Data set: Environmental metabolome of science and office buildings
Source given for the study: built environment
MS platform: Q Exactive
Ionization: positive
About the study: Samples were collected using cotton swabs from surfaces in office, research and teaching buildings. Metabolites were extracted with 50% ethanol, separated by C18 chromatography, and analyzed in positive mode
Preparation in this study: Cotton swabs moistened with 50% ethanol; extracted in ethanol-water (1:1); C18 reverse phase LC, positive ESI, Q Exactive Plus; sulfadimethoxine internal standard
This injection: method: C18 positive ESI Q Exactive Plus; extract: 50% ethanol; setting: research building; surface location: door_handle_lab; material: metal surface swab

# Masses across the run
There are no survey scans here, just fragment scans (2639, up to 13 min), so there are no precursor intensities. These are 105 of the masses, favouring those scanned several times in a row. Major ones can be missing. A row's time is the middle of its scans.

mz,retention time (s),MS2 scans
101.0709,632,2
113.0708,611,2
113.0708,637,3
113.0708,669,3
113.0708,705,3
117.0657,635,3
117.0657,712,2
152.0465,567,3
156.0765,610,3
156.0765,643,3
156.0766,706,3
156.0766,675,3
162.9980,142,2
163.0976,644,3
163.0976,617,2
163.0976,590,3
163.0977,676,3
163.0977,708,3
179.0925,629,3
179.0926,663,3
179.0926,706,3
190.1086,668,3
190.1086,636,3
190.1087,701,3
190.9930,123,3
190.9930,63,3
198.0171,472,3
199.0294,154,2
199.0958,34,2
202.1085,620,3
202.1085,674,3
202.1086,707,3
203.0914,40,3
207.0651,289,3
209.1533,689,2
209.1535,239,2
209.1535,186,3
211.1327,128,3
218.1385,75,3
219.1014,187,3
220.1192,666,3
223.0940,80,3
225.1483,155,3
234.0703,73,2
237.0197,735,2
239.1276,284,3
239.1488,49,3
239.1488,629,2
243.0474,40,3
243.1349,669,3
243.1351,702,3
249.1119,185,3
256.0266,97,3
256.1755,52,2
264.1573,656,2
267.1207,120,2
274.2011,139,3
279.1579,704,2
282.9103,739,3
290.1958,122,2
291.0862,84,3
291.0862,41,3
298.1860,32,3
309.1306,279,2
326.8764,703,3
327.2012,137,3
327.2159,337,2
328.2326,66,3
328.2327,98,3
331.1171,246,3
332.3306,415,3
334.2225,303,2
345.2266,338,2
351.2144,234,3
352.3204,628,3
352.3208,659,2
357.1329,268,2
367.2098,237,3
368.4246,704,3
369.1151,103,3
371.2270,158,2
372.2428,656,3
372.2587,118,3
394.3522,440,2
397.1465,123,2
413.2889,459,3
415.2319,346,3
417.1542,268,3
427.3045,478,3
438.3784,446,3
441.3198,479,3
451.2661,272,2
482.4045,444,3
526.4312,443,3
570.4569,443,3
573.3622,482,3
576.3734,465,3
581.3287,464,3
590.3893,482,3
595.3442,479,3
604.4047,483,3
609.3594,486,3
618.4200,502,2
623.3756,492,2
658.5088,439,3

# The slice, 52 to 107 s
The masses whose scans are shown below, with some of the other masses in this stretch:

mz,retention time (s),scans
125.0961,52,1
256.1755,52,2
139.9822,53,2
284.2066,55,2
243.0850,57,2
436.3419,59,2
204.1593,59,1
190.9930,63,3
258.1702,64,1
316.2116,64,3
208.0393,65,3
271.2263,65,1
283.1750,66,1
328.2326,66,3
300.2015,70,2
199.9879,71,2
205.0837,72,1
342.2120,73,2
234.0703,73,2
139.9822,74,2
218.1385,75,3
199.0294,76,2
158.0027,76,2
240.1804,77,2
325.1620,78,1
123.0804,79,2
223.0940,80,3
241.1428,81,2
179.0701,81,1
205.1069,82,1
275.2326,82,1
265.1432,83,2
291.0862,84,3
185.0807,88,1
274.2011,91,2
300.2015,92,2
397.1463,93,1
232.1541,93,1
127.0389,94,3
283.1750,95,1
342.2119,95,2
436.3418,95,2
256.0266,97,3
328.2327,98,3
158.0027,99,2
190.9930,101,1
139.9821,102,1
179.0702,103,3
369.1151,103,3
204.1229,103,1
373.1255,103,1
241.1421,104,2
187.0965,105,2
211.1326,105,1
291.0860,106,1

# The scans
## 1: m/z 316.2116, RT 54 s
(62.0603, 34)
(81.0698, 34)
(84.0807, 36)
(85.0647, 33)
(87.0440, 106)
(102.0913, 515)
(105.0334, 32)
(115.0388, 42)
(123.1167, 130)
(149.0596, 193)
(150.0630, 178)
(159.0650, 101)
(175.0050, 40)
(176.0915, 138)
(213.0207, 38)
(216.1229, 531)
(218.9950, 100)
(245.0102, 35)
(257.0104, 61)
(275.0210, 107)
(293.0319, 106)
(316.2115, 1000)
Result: Ion C16H30NO5+, likely [M+H]+ of C16H29NO5; structure open.
Possible structures for C16H29NO5 [M+H]+ (probability):
- COC(=O)CCC(=O)OCCN1C(C)(C)CC(O)CC1(C)C 38%
- C=C(CC(=O)OC)OOCCN1C(C)(C)CC(O)CC1(C)C 18%
- not listed 44%
Peaks:
- 62.0603 = C2H8NO+
- 81.0698 = C6H9+
- 84.0807 = C5H10N+
- 85.0647 = C5H9O+
- 87.0440 = C4H7O2+
- 102.0913 = C5H12NO+
- 105.0334 = C7H5O+
- 115.0388 = C5H7O3+
- 123.1167 = C9H15+ loss of C7H15NO5
- 149.0596 = C9H9O2+
- 159.0650 = C7H11O4+ loss of C9H19NO
- 176.0915 = C7H14NO4+ loss of C9H16O
- 216.1229 = C10H18NO4+ loss of C6H12O
- 316.2115 = C16H30NO5+ precursor

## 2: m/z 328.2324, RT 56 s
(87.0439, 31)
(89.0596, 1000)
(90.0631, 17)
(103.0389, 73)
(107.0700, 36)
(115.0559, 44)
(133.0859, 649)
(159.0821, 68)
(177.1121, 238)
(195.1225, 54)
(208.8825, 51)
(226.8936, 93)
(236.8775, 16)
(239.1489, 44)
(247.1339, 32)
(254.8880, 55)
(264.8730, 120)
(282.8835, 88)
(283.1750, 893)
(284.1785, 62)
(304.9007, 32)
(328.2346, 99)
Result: Tentatively CCOCCOCCOCCOCCOCCOCCO (C14H30O7, [M+NH4]+). Class: Organooxygen compounds.
Possible structures for C14H30O7 [M+NH4]+ (probability):
- CCOCCOCCOCCOCCOCCOCCO 61%
- not listed 39%
Peaks:
- 89.0596 = C4H9O2+
- 103.0389 = C4H7O3+
- 133.0859 = C6H13O3+
- 177.1121 = C8H17O4+
- 195.1225 = C8H19O5+ loss of C6H15NO2
- 239.1489 = C10H23O6+ loss of C4H11NO
- 283.1750 = C12H27O7+ loss of C2H7N
- 328.2346 = C14H34NO7+ precursor

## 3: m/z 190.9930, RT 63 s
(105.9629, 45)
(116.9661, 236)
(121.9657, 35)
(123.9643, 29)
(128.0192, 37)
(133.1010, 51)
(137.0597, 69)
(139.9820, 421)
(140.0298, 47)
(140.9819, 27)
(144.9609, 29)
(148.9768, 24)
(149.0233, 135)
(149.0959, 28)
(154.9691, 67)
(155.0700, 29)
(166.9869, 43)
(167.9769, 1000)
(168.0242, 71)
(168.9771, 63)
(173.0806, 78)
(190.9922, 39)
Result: Reads as inorganic or metal-containing ion.

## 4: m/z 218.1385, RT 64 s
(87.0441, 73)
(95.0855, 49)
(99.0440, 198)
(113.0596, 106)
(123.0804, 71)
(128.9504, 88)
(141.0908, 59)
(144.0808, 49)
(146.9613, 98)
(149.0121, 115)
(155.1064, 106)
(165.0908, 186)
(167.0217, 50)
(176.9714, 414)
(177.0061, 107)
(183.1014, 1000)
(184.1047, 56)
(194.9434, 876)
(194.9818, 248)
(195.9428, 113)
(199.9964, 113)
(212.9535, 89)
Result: Ion C10H20NO4+, likely [M+NH4]+ of C10H16O4; structure open.

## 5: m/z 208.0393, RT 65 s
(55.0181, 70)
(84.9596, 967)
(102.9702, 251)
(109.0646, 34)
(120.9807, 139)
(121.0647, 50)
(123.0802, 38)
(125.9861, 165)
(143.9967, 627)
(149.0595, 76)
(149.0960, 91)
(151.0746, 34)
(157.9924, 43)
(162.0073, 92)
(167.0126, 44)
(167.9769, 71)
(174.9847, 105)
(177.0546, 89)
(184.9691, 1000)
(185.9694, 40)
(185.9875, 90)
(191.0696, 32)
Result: Fragments with one fitting formula: 55.0181 C3H3O+. No formula scored well. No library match.

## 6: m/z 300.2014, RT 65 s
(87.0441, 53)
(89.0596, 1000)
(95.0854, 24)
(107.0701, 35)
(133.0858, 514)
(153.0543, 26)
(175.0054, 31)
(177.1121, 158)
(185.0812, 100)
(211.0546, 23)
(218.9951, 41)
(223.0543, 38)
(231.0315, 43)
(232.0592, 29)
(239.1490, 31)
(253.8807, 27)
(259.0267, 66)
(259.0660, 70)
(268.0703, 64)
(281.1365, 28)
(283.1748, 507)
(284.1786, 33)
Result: Best structure, with high confidence: Hexaethylene glycol, OCCOCCOCCOCCOCCOCCO (C12H26O7, [M+NH4]+). Class: Organooxygen compounds.
Possible structures for C12H26O7 [M+NH4]+ (probability):
- Hexaethylene glycol, OCCOCCOCCOCCOCCOCCO 91%
- not listed 9%
Peaks:
- 87.0441 = C4H7O2+
- 89.0596 = C4H9O2+ (*CCOCCO)
- 133.0858 = C6H13O3+ (*CCOCCOCCO)
- 283.1748 = C12H27O7+ loss of NH3

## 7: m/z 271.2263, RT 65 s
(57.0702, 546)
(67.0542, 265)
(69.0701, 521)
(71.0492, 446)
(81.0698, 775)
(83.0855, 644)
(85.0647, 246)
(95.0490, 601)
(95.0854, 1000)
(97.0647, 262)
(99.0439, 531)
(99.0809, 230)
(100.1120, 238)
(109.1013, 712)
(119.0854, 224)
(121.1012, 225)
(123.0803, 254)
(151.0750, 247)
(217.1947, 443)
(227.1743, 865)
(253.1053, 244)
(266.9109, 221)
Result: The ion is C16H31O3+.
Peaks:
- 57.0702 = C4H9+
- 67.0542 = C5H7+
- 69.0701 = C5H9+
- 71.0492 = C4H7O+
- 81.0698 = C6H9+ loss of C10H22O3
- 83.0855 = C6H11+ loss of C10H20O3
- 85.0647 = C5H9O+ loss of C11H22O2
- 95.0490 = C6H7O+
- 95.0854 = C7H11+ loss of C9H20O3
- 97.0647 = C6H9O+ loss of C10H22O2
- 99.0439 = C5H7O2+ loss of C11H24O
- 99.0809 = C6H11O+ loss of C10H20O2
- 109.1013 = C8H13+ loss of C8H18O3
- 119.0854 = C9H11+
- 121.1012 = C9H13+
- 123.0803 = C8H11O+
- 217.1947 = C16H25+ loss of 3 H2O

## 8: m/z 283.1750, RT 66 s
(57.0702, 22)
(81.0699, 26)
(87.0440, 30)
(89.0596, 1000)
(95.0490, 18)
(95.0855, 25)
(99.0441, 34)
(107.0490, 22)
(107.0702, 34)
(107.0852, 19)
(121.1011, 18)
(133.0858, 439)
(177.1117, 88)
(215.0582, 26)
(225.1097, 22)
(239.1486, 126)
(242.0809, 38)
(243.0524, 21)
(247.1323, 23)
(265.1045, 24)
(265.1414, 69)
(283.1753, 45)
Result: Comes out with scan 6, and the two masses fit one molecule, C12H26O7, as [M+NH4]+ there and [M+H]+ here. [M+H]+ of Hexaethylene glycol (C12H26O7); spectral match. C(O)COCCOCCOCCOCCOCCO Regioisomers cannot be ruled out by MS2. Class: Organic oxygen compounds / Organooxygen compounds.
Peaks:
- 87.0440 = C4H7O2+
- 89.0596 = C4H9O2+ (*CCOCCO)
- 133.0858 = C6H13O3+ (*CCOCCOCCO)
- 177.1117 = C8H17O4+ (*CCOCCOCCOCCO)
- 239.1486 = C10H23O6+ loss of C2H4O
- 283.1753 = C12H27O7+ precursor

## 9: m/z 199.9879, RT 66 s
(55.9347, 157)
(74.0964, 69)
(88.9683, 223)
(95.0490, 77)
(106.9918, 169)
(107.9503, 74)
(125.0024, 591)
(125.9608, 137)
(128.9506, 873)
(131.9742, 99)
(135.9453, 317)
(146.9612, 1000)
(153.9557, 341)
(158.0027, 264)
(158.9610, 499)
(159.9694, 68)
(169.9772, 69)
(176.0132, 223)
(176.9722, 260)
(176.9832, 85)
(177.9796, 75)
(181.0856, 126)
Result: Reads as iron adduct ion (FeC5H8N2O3+).

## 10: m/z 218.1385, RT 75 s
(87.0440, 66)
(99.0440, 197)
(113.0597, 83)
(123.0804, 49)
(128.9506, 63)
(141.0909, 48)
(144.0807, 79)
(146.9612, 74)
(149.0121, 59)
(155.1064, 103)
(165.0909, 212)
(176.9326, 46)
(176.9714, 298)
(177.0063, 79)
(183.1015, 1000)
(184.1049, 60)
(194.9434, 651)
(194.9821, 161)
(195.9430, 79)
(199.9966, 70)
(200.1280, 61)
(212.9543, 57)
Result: Ion C10H20NO4+, likely [M+NH4]+ of C10H16O4; structure open.
Peaks:
- 87.0440 = C4H7O2+ loss of C6H13NO2
- 99.0440 = C5H7O2+ loss of C5H13NO2
- 113.0597 = C6H9O2+ loss of C4H11NO2
- 123.0804 = C8H11O+
- 141.0909 = C8H13O2+ loss of C2H7NO2
- 155.1064 = C9H15O2+ loss of CH5NO2
- 165.0909 = C10H13O2+ loss of 2 H2O + NH3
- 183.1015 = C10H15O3+ loss of H2O + NH3
- 200.1280 = C10H18NO3+ loss of H2O

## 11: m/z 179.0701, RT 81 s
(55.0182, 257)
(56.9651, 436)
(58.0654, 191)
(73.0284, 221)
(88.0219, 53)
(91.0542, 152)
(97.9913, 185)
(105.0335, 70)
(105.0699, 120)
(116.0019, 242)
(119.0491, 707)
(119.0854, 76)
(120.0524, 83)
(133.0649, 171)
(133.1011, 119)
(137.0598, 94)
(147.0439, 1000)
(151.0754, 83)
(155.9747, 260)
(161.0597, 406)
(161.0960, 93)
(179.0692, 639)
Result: Ion C10H11O3+, likely [M+H]+ of C10H10O3; structure open.
Possible structures for C10H10O3 [M+H]+ (probability):
- Coniferyl aldehyde, COc1cc(C=CC=O)ccc1O 16%
- 3-(3-hydroxy-4-methoxyphenyl)prop-2-enal, COc1ccc(C=CC=O)cc1O 5%
- Methyl 4-hydroxycinnamate, COC(=O)C=Cc1ccc(O)cc1 5%
- not listed 74%
Peaks:
- 55.0182 = C3H3O+ loss of C7H8O2
- 73.0284 = C3H5O2+ loss of C7H6O
- 91.0542 = C7H7+ loss of C3H4O3
- 105.0335 = C7H5O+ loss of C3H6O2
- 105.0699 = C8H9+ loss of C2H2O3
- 119.0491 = C8H7O+ loss of C2H4O2
- 133.0649 = C9H9O+ loss of CH2O2
- 137.0598 = C8H9O2+ loss of C2H2O
- 147.0439 = C9H7O2+ loss of CH4O
- 151.0754 = C9H11O2+ loss of CO
- 161.0597 = C10H9O2+ loss of H2O
- 179.0692 = C10H11O3+ precursor

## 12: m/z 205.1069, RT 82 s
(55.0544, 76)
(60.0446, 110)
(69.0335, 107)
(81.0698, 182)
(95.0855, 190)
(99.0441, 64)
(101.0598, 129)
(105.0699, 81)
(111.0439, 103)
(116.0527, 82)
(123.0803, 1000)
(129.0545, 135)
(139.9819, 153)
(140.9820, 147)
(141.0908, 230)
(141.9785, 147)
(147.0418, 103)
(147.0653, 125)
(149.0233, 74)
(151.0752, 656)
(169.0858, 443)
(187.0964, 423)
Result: Ion C9H17O5+, likely [M+H]+ of C9H16O5; structure open.
Peaks:
- 55.0544 = C4H7+ loss of C5H10O5
- 69.0335 = C4H5O+ loss of C5H12O4
- 81.0698 = C6H9+ loss of C3H8O5
- 95.0855 = C7H11+ loss of C2H6O5
- 99.0441 = C5H7O2+ loss of C4H10O3
- 101.0598 = C5H9O2+ loss of C4H8O3
- 105.0699 = C8H9+
- 111.0439 = C6H7O2+
- 123.0803 = C8H11O+
- 129.0545 = C6H9O3+ loss of C3H8O2
- 141.0908 = C8H13O2+ loss of CH2O2 + H2O
- 147.0653 = C6H11O4+ loss of C3H6O
- 151.0752 = C9H11O2+ loss of 3 H2O
- 169.0858 = C9H13O3+ loss of 2 H2O
- 187.0964 = C9H15O4+ loss of H2O

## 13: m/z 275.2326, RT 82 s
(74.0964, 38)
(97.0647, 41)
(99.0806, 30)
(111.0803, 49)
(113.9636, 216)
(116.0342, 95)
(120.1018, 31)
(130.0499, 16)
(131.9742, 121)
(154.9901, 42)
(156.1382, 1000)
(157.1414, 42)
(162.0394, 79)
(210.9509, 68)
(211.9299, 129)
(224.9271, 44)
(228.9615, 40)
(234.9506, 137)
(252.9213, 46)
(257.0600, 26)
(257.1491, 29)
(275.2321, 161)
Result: Tentative composition C14H31N2O3+.
Peaks:
- 97.0647 = C6H9O+
- 111.0803 = C7H11O+
- 116.0342 = C4H6NO3+
- 156.1382 = C9H18NO+ loss of C5H13NO2
- 275.2321 = C14H31N2O3+ precursor

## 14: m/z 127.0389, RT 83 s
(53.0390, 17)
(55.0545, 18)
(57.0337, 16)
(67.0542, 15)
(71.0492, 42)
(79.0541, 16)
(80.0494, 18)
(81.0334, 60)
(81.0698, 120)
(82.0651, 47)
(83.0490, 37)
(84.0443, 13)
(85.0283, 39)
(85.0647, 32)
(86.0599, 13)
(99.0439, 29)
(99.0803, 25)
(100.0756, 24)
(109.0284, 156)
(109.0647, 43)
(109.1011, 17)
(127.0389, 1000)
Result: The ion is C6H7O3+.
Peaks:
- 53.0390 = C4H5+ loss of C2H2O3
- 55.0545 = C4H7+ loss of C2O3
- 57.0337 = C3H5O+ loss of C3H2O2
- 71.0492 = C4H7O+ loss of C2O2
- 81.0334 = C5H5O+ loss of CH2O2
- 83.0490 = C5H7O+ loss of CO2
- 85.0283 = C4H5O2+ loss of C2H2O
- 99.0439 = C5H7O2+ loss of CO
- 109.0284 = C6H5O2+ loss of H2O
- 127.0389 = C6H7O3+ precursor

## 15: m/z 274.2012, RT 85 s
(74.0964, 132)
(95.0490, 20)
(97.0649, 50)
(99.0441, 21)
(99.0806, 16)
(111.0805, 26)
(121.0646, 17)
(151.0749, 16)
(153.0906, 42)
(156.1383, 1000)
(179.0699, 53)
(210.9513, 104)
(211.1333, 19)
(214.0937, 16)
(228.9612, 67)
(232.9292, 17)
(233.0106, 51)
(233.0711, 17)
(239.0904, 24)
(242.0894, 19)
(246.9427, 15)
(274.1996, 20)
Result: The ion is C14H28NO4+.
Peaks:
- 97.0649 = C6H9O+ loss of C8H19NO3
- 156.1383 = C9H18NO+ loss of C5H10O3
- 274.1996 = C14H28NO4+ precursor

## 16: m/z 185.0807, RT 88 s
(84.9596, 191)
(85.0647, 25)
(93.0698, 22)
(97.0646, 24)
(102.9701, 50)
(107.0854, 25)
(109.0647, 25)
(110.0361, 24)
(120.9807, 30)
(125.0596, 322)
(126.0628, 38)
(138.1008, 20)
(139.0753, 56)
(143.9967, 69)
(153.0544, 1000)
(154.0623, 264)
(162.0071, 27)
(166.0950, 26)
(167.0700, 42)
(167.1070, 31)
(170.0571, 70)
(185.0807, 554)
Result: C9H12O4, [M+H]+: 3,4,5-Trimethoxyphenol or an isomer (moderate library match). COc1cc(O)cc(OC)c1OC.
Peaks:
- 125.0596 = C7H9O2+ loss of C2H4O2
- 153.0544 = C8H9O3+ loss of CH4O
- 154.0623 = C8H10O3+•
- 185.0807 = C9H13O4+ precursor

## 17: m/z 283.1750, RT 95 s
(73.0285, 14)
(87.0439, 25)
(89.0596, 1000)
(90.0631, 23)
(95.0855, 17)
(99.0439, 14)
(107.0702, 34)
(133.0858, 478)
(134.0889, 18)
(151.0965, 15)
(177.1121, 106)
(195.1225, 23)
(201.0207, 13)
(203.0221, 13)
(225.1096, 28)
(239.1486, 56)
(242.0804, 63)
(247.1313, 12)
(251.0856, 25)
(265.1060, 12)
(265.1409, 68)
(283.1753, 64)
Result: [M+H]+, C12H26O7, C(COCCOCCOCCO)OCCOCCO, Hexaethylene glycol [level 2]. Belongs to Organooxygen compounds.
Peaks:
- 87.0439 = C4H7O2+
- 89.0596 = C4H9O2+ (*CCOCCO)
- 133.0858 = C6H13O3+ (*CCOCCOCCO)
- 151.0965 = C6H15O4+ (*OCCOCCOCCO)
- 177.1121 = C8H17O4+ (*CCOCCOCCOCCO)
- 195.1225 = C8H19O5+ (*OCCOCCOCCOCCO)
- 239.1486 = C10H23O6+ loss of C2H4O
- 283.1753 = C12H27O7+ precursor

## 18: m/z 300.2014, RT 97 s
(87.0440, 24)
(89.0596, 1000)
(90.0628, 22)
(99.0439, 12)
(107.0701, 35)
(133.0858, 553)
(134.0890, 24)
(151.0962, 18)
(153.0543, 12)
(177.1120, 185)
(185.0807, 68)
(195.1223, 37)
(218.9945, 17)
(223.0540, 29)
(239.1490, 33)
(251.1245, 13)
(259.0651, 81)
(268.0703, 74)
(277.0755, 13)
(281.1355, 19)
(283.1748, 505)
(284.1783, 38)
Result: Elutes with scan 17, and the two masses fit one molecule, C12H26O7, as [M+H]+ there and [M+NH4]+ here. Best structure, with high confidence: Hexaethylene glycol, OCCOCCOCCOCCOCCOCCO (C12H26O7, [M+NH4]+).
Possible structures for C12H26O7 [M+NH4]+ (probability):
- Hexaethylene glycol, OCCOCCOCCOCCOCCOCCO 93%
- not listed 7%
Peaks:
- 89.0596 = C4H9O2+ (*CCOCCO)
- 133.0858 = C6H13O3+ (*CCOCCOCCO)
- 283.1748 = C12H27O7+ loss of NH3

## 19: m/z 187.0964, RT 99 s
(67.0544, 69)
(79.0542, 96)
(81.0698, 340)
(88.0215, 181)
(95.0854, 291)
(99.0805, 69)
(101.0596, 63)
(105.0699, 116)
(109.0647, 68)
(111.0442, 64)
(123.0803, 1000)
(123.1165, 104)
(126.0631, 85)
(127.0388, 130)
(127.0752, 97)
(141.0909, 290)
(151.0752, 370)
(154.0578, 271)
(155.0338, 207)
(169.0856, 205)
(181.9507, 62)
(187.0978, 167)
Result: The ion is C9H15O4+.
Peaks:
- 67.0544 = C5H7+ loss of C4H8O4
- 79.0542 = C6H7+ loss of C3H8O4
- 81.0698 = C6H9+ loss of C3H6O4
- 95.0854 = C7H11+ loss of C2H4O4
- 99.0805 = C6H11O+ loss of C3H4O3
- 101.0596 = C5H9O2+ loss of C4H6O2
- 105.0699 = C8H9+
- 109.0647 = C7H9O+ loss of C2H6O3
- 111.0442 = C6H7O2+ loss of C3H8O2
- 123.0803 = C8H11O+ loss of CH2O2 + H2O
- 127.0388 = C6H7O3+ loss of C3H8O
- 127.0752 = C7H11O2+ loss of C2H4O2
- 141.0909 = C8H13O2+ loss of CH2O2
- 151.0752 = C9H11O2+ loss of 2 H2O
- 169.0856 = C9H13O3+ loss of H2O
- 187.0978 = C9H15O4+ precursor

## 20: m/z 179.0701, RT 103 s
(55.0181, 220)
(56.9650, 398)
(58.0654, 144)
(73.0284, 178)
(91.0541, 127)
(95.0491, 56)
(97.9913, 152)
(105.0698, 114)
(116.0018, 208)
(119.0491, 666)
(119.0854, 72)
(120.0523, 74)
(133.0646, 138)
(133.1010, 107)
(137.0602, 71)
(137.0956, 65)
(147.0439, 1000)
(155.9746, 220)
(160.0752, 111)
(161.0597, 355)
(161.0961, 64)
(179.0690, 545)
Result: Ion C10H11O3+, likely [M+H]+ of C10H10O3; structure open.
Possible structures for C10H10O3 [M+H]+ (probability):
- Coniferyl aldehyde, COc1cc(C=CC=O)ccc1O 16%
- 3-(3-hydroxy-4-methoxyphenyl)prop-2-enal, COc1ccc(C=CC=O)cc1O 5%
- Methyl 4-hydroxycinnamate, COC(=O)C=Cc1ccc(O)cc1 5%
- not listed 74%
Peaks:
- 55.0181 = C3H3O+ loss of C7H8O2
- 73.0284 = C3H5O2+ loss of C7H6O
- 91.0541 = C7H7+ loss of C3H4O3
- 95.0491 = C6H7O+ loss of C4H4O2
- 105.0698 = C8H9+ loss of C2H2O3
- 119.0491 = C8H7O+ loss of C2H4O2
- 133.0646 = C9H9O+ loss of CH2O2
- 137.0602 = C8H9O2+ loss of C2H2O
- 147.0439 = C9H7O2+ loss of CH4O
- 161.0597 = C10H9O2+ loss of H2O
- 179.0690 = C10H11O3+ precursor

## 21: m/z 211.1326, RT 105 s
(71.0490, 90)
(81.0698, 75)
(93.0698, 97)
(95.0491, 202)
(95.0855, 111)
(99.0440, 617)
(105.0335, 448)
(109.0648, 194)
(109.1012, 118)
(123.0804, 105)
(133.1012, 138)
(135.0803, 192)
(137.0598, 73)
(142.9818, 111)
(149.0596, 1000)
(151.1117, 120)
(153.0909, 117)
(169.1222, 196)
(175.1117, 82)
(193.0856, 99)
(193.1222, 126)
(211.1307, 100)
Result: The ion is C12H19O3+.
Peaks:
- 71.0490 = C4H7O+ loss of C8H12O2
- 81.0698 = C6H9+ loss of C6H10O3
- 93.0698 = C7H9+ loss of C5H10O3
- 95.0491 = C6H7O+ loss of C6H12O2
- 95.0855 = C7H11+ loss of C5H8O3
- 99.0440 = C5H7O2+ loss of C7H12O
- 105.0335 = C7H5O+
- 109.0648 = C7H9O+ loss of C5H10O2
- 109.1012 = C8H13+ loss of C4H6O3
- 123.0804 = C8H11O+ loss of C4H8O2
- 133.1012 = C10H13+ loss of C2H6O3
- 135.0803 = C9H11O+ loss of C3H8O2
- 137.0598 = C8H9O2+ loss of C4H10O
- 149.0596 = C9H9O2+
- 151.1117 = C10H15O+ loss of C2H4O2
- 153.0909 = C9H13O2+ loss of C3H6O
- 169.1222 = C10H17O2+ loss of C2H2O
- 175.1117 = C12H15O+ loss of 2 H2O
- 193.1222 = C12H17O2+ loss of H2O
- 211.1307 = C12H19O3+ precursor

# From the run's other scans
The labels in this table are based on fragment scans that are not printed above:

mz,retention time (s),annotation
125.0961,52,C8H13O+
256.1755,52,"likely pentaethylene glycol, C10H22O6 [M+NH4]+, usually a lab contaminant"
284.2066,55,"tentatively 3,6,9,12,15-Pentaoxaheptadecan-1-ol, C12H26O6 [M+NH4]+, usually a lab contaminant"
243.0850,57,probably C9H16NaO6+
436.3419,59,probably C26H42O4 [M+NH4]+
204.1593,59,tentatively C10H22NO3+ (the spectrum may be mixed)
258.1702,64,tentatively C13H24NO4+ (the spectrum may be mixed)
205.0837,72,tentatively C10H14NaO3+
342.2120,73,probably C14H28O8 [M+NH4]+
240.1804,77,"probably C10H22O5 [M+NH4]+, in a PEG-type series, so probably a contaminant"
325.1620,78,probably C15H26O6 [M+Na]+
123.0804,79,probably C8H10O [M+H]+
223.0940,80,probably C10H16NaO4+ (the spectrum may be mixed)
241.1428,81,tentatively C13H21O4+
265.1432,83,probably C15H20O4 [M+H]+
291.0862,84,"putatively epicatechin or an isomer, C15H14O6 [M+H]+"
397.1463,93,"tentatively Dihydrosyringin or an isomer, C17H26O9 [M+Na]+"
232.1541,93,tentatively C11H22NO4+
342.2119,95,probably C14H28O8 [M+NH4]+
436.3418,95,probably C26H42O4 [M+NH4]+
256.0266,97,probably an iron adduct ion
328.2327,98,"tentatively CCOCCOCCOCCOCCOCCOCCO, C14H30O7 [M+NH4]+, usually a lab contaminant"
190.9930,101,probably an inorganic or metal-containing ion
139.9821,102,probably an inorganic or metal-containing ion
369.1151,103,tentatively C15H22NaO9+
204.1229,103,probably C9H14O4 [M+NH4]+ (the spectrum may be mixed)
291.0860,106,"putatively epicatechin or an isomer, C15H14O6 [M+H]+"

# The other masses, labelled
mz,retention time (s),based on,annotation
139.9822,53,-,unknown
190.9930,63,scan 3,probably an inorganic or metal-containing ion
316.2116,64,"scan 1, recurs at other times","probably C16H29NO5 [M+H]+ (perhaps background, or a peak's tail)"
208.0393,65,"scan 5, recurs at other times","unknown (perhaps background, or a peak's tail)"
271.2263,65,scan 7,C16H31O3+
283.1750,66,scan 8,"putatively Hexaethylene glycol, C12H26O7 [M+H]+, usually a lab contaminant"
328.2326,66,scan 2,"tentatively CCOCCOCCOCCOCCOCCOCCO, C14H30O7 [M+NH4]+, usually a lab contaminant"
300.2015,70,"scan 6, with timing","probably [M+NH4]+ of the molecule that gives 283.1750 (putatively Hexaethylene glycol), usually a lab contaminant"
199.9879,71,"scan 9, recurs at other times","probably an iron adduct ion (perhaps background, or a peak's tail)"
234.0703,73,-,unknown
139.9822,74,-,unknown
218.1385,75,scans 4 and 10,probably C10H16O4 [M+NH4]+
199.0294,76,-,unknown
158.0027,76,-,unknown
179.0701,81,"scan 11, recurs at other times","probably C10H10O3 [M+H]+ (perhaps background, or a peak's tail)"
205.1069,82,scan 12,probably C9H16O5 [M+H]+
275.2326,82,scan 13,tentatively C14H31N2O3+
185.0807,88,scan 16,"tentatively 3,4,5-Trimethoxyphenol or an isomer, C9H12O4 [M+H]+"
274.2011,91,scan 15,C14H28NO4+
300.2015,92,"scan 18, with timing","probably [M+NH4]+ of the molecule that gives 283.1750 (putatively Hexaethylene glycol), usually a lab contaminant"
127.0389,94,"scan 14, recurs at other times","C6H7O3+ (perhaps background, or a peak's tail)"
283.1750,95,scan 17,"putatively Hexaethylene glycol, C12H26O7 [M+H]+, usually a lab contaminant"
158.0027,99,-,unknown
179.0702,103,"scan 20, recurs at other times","probably C10H10O3 [M+H]+ (perhaps background, or a peak's tail)"
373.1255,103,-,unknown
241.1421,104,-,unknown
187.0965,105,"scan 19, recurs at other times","C9H15O4+ (perhaps background, or a peak's tail)"
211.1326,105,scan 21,C12H19O3+

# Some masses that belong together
- At 66 s, 2 masses probably come from one molecule, putatively Hexaethylene glycol (C12H26O7), usually a lab contaminant: 283.1750 [M+H]+ and 300.2015 [M+NH4]+.
- At 95 s, 2 masses probably come from one molecule, putatively Hexaethylene glycol (C12H26O7), usually a lab contaminant: 283.1750 [M+H]+ and 300.2015 [M+NH4]+.